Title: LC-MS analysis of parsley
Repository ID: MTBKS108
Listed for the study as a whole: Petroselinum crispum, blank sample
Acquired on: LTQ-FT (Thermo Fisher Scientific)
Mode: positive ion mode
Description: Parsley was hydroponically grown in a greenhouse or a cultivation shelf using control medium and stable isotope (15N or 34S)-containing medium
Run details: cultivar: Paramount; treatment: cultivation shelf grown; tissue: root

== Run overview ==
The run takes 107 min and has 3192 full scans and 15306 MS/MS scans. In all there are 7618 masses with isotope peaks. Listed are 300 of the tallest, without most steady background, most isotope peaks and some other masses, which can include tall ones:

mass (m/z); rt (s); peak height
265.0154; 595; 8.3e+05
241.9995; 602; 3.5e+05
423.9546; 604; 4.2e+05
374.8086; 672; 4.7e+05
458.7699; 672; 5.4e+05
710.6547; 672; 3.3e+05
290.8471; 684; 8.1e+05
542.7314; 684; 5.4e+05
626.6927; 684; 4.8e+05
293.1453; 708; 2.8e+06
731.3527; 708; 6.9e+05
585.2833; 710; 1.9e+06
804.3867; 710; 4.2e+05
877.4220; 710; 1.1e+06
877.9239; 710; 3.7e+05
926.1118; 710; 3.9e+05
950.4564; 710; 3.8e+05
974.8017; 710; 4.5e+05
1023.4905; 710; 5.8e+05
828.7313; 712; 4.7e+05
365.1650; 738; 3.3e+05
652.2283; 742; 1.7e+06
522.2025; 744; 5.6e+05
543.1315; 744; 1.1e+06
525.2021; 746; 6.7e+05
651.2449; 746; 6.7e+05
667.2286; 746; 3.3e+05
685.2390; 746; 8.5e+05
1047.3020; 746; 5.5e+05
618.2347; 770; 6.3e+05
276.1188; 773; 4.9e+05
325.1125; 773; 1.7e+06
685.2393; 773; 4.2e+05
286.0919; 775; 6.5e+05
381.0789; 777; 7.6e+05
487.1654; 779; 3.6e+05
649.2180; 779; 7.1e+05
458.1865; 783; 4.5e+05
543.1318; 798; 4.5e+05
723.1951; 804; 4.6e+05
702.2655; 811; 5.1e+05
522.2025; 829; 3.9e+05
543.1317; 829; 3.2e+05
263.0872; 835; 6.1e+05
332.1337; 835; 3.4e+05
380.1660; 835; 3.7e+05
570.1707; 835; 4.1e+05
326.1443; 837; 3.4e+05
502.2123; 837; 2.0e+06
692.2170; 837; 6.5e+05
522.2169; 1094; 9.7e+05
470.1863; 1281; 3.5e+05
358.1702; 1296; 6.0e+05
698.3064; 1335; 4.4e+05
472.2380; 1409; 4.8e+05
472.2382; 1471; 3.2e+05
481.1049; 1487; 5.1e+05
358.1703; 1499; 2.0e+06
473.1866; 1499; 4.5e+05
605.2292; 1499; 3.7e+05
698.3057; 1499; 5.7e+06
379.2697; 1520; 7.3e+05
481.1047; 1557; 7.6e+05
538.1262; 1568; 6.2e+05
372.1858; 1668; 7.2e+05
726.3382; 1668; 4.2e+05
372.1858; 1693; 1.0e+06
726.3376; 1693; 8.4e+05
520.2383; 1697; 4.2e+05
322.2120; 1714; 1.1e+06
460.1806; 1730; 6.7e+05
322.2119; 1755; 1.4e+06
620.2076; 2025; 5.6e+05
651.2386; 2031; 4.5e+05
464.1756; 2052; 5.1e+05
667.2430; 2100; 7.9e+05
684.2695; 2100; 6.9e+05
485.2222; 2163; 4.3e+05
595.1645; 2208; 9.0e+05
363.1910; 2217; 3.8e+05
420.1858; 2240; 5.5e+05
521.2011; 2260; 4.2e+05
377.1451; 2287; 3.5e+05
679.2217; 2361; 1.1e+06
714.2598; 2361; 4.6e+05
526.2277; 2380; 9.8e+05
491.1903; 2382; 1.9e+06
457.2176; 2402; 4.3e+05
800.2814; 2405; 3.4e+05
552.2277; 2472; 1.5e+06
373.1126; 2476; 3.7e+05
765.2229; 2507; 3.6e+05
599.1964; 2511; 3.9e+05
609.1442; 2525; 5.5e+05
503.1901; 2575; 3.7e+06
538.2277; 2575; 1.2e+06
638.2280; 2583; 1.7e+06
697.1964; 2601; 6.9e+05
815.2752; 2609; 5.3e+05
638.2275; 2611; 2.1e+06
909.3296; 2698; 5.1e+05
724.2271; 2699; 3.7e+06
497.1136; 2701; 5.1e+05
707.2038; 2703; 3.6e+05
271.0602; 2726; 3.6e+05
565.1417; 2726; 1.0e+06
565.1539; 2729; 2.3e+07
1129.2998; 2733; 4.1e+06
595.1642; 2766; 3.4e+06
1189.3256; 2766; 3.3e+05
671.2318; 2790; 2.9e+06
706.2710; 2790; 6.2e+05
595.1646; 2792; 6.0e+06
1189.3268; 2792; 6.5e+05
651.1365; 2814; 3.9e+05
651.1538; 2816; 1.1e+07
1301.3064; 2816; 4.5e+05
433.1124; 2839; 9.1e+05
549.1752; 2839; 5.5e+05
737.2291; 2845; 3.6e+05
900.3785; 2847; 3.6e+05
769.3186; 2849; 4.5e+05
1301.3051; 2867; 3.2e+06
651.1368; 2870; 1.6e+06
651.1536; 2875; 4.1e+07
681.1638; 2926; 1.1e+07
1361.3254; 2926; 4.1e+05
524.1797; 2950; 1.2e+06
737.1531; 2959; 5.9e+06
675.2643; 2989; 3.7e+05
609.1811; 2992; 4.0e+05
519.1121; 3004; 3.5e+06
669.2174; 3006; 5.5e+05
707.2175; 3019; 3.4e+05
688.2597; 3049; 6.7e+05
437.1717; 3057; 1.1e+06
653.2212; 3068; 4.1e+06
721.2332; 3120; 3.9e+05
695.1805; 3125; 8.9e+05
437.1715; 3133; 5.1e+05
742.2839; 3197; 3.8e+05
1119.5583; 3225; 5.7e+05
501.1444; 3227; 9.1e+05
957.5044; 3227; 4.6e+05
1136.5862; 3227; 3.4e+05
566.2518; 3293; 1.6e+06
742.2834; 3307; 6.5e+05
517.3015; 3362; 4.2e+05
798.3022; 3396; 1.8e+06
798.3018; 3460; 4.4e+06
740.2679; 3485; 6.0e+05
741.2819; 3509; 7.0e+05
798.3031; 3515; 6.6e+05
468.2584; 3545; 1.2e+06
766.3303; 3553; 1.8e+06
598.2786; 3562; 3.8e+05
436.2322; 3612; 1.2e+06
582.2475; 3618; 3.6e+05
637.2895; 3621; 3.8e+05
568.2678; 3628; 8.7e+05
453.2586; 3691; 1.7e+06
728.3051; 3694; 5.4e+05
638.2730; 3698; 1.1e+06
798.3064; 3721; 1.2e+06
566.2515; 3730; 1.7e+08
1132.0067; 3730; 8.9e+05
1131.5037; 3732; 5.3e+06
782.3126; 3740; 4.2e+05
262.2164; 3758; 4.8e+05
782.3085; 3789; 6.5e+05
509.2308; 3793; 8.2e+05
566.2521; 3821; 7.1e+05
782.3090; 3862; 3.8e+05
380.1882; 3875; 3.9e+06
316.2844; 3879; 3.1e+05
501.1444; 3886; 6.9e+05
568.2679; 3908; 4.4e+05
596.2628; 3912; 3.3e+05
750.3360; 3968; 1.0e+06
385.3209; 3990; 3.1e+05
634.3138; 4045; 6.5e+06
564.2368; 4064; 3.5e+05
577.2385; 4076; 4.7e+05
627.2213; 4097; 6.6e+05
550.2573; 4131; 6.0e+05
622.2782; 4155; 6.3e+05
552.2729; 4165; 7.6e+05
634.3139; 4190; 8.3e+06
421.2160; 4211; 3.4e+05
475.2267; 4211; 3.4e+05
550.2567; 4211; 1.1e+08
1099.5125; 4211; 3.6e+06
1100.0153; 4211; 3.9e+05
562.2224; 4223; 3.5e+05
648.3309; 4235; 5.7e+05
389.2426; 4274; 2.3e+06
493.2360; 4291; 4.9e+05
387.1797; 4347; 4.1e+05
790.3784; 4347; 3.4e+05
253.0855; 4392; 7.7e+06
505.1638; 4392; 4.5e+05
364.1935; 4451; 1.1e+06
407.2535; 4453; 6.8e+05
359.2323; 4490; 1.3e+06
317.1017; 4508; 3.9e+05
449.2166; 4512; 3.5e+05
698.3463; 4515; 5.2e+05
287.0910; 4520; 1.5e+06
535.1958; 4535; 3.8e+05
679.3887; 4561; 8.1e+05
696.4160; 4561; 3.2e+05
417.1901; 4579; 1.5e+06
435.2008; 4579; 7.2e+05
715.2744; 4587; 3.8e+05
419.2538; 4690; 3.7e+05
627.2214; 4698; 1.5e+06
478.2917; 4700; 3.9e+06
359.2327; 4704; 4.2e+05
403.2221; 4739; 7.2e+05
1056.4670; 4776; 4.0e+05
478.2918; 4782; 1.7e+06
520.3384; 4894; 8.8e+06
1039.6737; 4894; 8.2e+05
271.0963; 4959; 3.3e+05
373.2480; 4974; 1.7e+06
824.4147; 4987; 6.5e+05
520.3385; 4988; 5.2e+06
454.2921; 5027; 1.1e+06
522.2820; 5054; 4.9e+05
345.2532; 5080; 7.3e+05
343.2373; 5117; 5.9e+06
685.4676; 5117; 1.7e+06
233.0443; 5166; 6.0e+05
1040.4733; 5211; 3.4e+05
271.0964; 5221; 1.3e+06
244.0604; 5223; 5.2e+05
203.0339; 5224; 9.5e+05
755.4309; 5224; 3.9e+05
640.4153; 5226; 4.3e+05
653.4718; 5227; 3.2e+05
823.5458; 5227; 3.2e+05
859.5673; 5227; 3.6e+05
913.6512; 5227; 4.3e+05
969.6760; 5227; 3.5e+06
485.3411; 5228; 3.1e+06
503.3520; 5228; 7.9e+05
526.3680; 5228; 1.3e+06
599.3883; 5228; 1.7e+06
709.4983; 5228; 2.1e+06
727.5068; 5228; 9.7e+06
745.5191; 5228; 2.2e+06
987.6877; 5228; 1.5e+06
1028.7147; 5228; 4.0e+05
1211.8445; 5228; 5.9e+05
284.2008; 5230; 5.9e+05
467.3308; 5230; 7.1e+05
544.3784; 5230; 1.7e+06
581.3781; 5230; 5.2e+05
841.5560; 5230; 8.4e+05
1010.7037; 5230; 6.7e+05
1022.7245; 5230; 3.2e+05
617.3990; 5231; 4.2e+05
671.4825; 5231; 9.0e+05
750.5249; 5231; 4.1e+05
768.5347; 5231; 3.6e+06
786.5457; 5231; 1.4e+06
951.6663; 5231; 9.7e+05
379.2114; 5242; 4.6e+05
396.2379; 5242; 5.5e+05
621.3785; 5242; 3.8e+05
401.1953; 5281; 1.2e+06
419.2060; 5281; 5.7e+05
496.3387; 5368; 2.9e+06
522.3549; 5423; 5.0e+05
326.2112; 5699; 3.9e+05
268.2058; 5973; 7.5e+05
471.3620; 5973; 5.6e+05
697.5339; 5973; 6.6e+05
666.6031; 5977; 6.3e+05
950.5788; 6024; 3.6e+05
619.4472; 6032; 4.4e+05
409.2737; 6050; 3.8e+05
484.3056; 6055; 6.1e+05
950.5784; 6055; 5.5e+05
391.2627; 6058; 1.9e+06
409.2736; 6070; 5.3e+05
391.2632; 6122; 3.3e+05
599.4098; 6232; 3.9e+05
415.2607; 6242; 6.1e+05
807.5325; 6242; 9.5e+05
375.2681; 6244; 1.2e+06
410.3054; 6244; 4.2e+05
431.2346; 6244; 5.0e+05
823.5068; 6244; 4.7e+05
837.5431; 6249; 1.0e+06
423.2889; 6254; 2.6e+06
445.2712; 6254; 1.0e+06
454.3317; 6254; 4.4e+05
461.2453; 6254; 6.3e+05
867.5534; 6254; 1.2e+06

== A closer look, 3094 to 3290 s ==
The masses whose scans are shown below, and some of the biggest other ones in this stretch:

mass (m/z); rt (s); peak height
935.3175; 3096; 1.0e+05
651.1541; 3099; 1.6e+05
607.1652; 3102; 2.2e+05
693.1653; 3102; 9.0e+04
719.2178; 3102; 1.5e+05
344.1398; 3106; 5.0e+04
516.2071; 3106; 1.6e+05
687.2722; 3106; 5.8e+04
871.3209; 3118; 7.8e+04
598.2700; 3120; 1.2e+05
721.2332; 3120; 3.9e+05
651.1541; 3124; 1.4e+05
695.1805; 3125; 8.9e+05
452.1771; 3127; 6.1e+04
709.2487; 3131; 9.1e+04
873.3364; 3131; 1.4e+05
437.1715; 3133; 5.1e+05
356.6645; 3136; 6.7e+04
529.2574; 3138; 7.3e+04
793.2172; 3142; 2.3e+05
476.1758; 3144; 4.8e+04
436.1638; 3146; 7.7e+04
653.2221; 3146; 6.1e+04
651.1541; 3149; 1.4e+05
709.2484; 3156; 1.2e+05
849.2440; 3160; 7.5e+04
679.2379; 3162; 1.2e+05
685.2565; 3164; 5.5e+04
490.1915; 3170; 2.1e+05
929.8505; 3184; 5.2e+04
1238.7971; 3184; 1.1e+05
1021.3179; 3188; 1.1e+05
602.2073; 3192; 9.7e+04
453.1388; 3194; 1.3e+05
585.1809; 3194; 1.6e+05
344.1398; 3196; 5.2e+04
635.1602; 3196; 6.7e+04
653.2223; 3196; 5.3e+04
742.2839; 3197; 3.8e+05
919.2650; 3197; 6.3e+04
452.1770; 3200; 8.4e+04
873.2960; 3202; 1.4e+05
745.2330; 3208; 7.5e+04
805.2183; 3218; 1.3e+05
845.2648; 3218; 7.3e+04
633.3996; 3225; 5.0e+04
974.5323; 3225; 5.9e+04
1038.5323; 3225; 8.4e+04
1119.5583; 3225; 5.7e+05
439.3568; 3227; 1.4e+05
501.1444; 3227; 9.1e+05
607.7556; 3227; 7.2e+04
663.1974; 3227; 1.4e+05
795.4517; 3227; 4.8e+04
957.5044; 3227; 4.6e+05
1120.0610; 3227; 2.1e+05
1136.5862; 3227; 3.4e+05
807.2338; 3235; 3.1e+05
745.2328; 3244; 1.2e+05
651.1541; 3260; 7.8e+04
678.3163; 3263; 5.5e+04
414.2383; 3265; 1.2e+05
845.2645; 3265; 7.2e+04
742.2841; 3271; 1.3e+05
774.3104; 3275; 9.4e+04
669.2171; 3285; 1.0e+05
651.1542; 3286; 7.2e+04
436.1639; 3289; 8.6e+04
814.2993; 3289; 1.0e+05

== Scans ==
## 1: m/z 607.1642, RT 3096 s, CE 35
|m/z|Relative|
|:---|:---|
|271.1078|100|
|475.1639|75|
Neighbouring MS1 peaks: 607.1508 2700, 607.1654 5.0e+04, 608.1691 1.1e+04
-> Tentative composition C28H31O15+. A better scan would help confirm this. Much of the strong signal is not assigned to this ion.

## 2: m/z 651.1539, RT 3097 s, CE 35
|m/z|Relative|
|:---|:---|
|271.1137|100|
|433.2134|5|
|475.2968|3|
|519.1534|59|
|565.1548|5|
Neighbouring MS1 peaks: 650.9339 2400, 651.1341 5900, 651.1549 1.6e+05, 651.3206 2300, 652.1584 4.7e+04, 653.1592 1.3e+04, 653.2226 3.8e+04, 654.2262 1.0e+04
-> Ion formula C29H31O17+; adduct and structure open. A better scan would help confirm this.

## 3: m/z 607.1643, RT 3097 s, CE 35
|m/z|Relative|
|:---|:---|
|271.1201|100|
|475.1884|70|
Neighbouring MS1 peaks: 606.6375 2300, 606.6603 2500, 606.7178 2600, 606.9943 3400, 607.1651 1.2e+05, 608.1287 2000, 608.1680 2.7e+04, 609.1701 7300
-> Tentative composition C28H31O15+. A better scan would help confirm this.

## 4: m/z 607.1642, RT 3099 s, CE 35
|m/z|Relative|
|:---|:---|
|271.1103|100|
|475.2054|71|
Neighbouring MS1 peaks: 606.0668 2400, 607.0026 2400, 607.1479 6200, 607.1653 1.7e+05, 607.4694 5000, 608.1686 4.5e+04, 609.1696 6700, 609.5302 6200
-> Tentative composition C28H31O15+. A better scan would help confirm this.

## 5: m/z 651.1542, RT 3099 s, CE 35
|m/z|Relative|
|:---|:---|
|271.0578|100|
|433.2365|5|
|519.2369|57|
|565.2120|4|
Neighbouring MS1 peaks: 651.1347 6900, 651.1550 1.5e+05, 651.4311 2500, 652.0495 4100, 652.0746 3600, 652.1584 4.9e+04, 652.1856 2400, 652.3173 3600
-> Ion formula C29H31O17+; adduct and structure open. A better scan would help confirm this.

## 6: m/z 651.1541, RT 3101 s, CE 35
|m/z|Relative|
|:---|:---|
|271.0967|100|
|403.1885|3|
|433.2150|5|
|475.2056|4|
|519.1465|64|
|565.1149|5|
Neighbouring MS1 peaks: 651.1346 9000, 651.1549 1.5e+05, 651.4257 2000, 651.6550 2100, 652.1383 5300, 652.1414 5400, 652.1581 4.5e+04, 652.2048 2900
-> Ion formula C29H31O17+; adduct and structure open. A better scan would help confirm this. (p = 0.98).
Peak formulas, by exact mass:
  m/z 271.0967 C16H15O4+

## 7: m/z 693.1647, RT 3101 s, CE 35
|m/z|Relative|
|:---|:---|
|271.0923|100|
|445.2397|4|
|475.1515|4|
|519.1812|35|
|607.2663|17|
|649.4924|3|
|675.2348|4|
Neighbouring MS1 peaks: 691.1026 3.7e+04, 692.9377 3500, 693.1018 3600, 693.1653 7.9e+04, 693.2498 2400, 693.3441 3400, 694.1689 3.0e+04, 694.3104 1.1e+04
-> No confident match or formula.

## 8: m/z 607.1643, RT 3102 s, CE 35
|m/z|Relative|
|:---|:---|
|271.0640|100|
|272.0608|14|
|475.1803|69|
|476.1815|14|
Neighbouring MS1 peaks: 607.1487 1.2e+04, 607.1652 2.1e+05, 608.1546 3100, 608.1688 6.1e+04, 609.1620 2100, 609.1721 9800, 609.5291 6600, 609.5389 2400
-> Tentative composition C28H31O15+. A better scan would help confirm this.

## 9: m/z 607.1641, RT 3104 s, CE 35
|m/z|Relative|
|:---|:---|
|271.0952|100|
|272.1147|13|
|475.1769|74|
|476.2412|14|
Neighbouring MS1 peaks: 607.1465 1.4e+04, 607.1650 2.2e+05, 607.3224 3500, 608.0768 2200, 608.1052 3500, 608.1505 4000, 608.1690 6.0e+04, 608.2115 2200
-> Tentative composition C28H31O15+. A better scan would help confirm this. Much of the strong signal is not assigned to this ion.

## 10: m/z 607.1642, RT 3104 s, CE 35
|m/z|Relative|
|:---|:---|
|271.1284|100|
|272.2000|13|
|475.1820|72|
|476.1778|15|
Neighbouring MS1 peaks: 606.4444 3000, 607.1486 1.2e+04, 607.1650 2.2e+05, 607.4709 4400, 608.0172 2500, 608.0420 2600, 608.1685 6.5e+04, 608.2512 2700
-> Tentative composition C28H31O15+. A better scan would help confirm this. Much of the strong signal is not assigned to this ion.

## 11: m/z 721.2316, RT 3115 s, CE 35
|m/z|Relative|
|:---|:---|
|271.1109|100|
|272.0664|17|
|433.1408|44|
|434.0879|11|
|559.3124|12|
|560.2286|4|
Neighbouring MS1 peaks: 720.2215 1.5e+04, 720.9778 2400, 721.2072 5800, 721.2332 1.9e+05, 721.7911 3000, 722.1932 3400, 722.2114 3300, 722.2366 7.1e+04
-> Candidate ion formulas, none certain: C30H47N2O12P2S+, score 0.62.

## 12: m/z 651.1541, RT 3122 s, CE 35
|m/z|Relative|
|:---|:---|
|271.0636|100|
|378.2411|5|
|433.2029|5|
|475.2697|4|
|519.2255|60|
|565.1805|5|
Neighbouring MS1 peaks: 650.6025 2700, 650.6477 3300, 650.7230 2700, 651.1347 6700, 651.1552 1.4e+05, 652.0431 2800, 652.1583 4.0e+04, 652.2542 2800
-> Ion formula C29H31O17+; adduct and structure open. A better scan would help confirm this.

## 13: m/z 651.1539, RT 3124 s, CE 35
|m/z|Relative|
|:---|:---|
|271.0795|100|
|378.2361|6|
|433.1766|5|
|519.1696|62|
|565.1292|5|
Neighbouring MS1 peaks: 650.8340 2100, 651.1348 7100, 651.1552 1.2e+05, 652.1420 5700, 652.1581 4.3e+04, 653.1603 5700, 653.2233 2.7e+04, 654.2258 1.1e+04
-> Ion formula C29H31O17+; adduct and structure open. A better scan would help confirm this.

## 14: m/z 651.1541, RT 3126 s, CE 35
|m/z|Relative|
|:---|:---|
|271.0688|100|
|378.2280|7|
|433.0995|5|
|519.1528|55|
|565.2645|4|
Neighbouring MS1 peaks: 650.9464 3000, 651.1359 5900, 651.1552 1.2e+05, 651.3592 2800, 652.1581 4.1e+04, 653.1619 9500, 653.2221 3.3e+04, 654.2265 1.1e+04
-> Ion formula C29H31O17+; adduct and structure open. A better scan would help confirm this. Much of the strong signal is not assigned to this ion.

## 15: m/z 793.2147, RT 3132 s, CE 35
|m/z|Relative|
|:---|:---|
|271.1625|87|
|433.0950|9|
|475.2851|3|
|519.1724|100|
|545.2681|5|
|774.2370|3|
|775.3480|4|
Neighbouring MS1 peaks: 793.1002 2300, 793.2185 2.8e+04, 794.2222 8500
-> Tentative composition C34H42NaO20+. A better scan would help confirm this. (p = 0.81).
Peak formulas, by exact mass:
  m/z 519.1724 C22H31O14+
  m/z 433.0950 C15H22NaO13+

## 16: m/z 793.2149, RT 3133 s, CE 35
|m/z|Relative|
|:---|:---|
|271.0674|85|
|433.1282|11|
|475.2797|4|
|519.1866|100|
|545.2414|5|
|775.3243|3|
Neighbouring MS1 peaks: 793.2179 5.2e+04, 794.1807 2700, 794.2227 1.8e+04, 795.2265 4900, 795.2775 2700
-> Tentative composition C34H42NaO20+. A better scan would help confirm this. (p = 0.81).
Peak formulas, by exact mass:
  m/z 519.1866 C26H31O11+
  m/z 433.1282 C25H21O7+

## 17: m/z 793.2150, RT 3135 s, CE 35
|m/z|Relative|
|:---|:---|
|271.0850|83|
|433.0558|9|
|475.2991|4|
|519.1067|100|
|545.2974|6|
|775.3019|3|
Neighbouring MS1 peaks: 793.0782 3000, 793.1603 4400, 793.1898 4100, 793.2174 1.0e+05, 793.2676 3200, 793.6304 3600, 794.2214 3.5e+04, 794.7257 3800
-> Tentative composition C34H42NaO20+. A better scan would help confirm this.

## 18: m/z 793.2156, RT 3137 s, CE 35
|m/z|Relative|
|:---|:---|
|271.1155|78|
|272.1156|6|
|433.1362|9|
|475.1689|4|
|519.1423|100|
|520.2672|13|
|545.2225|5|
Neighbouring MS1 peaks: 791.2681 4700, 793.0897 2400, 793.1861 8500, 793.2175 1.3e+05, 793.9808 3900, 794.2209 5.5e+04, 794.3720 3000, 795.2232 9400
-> Tentative composition C34H42NaO20+. A better scan would help confirm this. (p = 0.81).
Peak formulas, by exact mass:
  m/z 520.2672 C28H40O9+•
  m/z 519.1423 C14H31O20+
  m/z 271.1155 C11H20NaO6+

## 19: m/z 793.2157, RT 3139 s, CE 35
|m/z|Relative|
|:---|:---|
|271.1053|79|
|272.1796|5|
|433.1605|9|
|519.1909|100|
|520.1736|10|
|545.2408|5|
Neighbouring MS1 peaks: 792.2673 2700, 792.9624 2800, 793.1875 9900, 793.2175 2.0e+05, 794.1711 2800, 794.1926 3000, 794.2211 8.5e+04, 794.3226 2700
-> Tentative composition C34H42NaO20+. A better scan would help confirm this.

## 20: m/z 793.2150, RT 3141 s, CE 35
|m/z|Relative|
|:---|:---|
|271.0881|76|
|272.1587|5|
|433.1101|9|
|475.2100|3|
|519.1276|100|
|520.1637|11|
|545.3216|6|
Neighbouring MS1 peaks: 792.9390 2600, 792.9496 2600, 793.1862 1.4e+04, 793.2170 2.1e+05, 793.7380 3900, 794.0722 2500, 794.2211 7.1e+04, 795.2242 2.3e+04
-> Tentative composition C34H42NaO20+. A better scan would help confirm this. (p = 0.81).
Peak formulas, by exact mass:
  m/z 519.1276 C26H24NaO10+
  m/z 433.1101 C19H22NaO10+

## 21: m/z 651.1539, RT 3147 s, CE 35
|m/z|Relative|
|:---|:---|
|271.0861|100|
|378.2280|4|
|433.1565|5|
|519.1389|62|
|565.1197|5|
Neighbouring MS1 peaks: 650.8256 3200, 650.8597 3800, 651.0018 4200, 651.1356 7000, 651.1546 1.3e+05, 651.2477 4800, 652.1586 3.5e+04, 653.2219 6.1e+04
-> Ion formula C29H31O17+; adduct and structure open. A better scan would help confirm this. Much of the strong signal is not assigned to this ion.

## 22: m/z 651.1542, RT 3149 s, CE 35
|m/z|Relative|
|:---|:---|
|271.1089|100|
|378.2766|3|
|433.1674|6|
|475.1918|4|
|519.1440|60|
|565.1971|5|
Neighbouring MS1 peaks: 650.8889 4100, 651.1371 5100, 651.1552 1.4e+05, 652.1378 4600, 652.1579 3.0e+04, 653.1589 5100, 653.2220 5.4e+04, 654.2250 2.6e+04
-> Ion formula C29H31O17+; adduct and structure open. A better scan would help confirm this. Much of the strong signal is not assigned to this ion.

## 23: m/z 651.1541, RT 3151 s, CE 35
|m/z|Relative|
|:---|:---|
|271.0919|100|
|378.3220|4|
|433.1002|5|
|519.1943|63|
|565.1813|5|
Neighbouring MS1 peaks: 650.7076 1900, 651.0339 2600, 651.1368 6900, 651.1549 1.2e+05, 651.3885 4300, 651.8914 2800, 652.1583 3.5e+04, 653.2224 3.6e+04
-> Ion formula C29H31O17+; adduct and structure open. A better scan would help confirm this. Much of the strong signal is not assigned to this ion.

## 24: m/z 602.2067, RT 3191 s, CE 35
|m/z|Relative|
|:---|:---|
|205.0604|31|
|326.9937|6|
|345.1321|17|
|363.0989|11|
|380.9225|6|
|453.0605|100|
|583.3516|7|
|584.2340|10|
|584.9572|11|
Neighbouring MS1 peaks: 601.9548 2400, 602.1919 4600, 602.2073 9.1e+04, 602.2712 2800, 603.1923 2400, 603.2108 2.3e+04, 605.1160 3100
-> Not annotated.

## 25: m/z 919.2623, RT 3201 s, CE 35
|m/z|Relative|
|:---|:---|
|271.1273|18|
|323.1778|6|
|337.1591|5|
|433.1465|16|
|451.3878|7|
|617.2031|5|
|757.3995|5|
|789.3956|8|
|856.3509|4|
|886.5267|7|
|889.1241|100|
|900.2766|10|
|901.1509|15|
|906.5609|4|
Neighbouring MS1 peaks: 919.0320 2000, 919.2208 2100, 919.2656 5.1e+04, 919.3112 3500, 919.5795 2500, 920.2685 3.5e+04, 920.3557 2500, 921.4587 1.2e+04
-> Tentative composition C44H48NaO20+. Much of the strong signal is not assigned to this ion.

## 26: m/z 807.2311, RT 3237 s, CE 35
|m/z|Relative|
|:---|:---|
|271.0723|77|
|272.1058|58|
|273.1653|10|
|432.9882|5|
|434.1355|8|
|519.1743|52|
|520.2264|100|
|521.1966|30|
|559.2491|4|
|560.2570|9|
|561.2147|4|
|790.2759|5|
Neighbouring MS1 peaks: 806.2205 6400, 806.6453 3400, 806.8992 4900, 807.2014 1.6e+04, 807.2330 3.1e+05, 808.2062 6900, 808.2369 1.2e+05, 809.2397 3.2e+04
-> Tentative composition C35H44NaO20+. (p = 0.50).
Peak formulas, by exact mass:
  m/z 561.2147 C23H38NaO14+
  m/z 559.2491 C28H40NaO10+
  m/z 521.1966 C33H29O6+
  m/z 432.9882 C14H9O16+
  m/z 271.0723 C17H12NaO2+

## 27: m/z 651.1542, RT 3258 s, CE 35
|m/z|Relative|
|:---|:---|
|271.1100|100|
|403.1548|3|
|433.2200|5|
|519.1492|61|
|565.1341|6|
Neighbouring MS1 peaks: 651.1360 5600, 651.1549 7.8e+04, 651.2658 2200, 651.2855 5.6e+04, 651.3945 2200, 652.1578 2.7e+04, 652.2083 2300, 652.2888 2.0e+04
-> Ion formula C29H31O17+; adduct and structure open. A better scan would help confirm this.

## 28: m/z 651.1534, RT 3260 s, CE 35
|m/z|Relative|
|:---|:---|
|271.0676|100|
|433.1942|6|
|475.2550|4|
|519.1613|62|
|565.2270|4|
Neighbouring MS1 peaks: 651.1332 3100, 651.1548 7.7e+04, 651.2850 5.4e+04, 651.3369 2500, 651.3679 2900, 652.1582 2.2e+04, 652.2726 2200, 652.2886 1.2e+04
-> Ion formula C29H31O17+; adduct and structure open. A better scan would help confirm this.

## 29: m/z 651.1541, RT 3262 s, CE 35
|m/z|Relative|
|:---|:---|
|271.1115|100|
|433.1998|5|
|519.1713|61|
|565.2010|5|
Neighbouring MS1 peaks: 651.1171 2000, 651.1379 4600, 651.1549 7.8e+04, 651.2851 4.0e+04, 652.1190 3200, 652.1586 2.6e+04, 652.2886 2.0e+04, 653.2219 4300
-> Ion formula C29H31O17+; adduct and structure open. A better scan would help confirm this. (p = 0.98).
Peak formulas, by exact mass:
  m/z 271.1115 C20H15O+

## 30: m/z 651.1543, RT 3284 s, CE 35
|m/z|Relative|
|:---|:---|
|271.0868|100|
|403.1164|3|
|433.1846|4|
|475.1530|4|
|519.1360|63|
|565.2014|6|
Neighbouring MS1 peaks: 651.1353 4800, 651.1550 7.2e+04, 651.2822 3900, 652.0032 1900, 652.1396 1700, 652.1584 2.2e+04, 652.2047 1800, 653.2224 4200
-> Ion formula C29H31O17+; adduct and structure open. A better scan would help confirm this. Much of the strong signal is not assigned to this ion.

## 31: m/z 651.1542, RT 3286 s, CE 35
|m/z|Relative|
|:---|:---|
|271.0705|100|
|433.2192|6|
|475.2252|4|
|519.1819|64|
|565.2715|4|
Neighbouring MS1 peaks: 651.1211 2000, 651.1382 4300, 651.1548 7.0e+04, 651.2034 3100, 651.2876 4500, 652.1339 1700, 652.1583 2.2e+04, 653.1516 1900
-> Ion formula C29H31O17+; adduct and structure open. A better scan would help confirm this. Much of the strong signal is not assigned to this ion.

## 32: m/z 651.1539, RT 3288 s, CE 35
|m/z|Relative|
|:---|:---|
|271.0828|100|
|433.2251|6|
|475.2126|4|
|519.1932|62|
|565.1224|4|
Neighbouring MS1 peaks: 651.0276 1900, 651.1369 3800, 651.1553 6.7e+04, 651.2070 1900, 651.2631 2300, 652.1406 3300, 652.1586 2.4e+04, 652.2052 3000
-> Ion formula C29H31O17+; adduct and structure open. A better scan would help confirm this.

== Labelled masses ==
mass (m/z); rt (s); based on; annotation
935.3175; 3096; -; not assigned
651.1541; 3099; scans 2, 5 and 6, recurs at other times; probably C29H31O17+ (perhaps background, or a peak's tail)
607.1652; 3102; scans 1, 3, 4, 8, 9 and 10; tentatively C28H31O15+ (the spectrum may be mixed)
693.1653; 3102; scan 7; not assigned
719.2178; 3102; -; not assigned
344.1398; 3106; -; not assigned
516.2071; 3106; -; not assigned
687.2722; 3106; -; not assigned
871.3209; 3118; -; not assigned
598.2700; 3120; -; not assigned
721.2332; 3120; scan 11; not assigned
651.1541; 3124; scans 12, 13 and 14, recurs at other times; probably C29H31O17+ (perhaps background, or a peak's tail)
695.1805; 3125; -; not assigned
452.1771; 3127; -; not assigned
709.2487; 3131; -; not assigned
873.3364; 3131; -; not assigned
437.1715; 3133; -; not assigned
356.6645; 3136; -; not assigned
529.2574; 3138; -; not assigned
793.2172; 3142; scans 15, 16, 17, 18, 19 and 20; tentatively C34H42NaO20+
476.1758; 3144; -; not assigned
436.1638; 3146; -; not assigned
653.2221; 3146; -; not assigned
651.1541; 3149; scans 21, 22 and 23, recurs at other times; probably C29H31O17+ (the spectrum may be mixed) (perhaps background, or a peak's tail)
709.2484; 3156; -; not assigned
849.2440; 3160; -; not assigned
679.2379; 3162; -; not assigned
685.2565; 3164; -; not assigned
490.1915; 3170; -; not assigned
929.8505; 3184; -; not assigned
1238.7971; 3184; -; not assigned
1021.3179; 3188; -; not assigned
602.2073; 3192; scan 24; not assigned
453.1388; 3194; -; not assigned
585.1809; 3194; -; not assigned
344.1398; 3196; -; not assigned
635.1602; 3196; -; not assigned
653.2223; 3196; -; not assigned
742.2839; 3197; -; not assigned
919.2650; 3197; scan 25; tentatively C44H48NaO20+ (the spectrum may be mixed)
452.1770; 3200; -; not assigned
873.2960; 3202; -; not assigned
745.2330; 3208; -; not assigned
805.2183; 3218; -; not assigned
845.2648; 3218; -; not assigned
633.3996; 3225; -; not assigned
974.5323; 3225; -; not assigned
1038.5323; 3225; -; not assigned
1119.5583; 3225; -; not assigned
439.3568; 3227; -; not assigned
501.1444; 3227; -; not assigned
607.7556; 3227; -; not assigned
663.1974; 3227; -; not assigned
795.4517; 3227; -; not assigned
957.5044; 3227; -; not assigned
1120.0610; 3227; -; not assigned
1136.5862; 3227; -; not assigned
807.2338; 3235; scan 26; tentatively C35H44NaO20+
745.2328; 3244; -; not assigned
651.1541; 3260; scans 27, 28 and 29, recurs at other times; probably C29H31O17+ (perhaps background, or a peak's tail)
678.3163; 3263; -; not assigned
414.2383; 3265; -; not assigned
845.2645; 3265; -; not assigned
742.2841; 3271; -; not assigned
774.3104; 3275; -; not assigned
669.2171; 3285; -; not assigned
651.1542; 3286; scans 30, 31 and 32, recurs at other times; probably C29H31O17+ (the spectrum may be mixed) (perhaps background, or a peak's tail)
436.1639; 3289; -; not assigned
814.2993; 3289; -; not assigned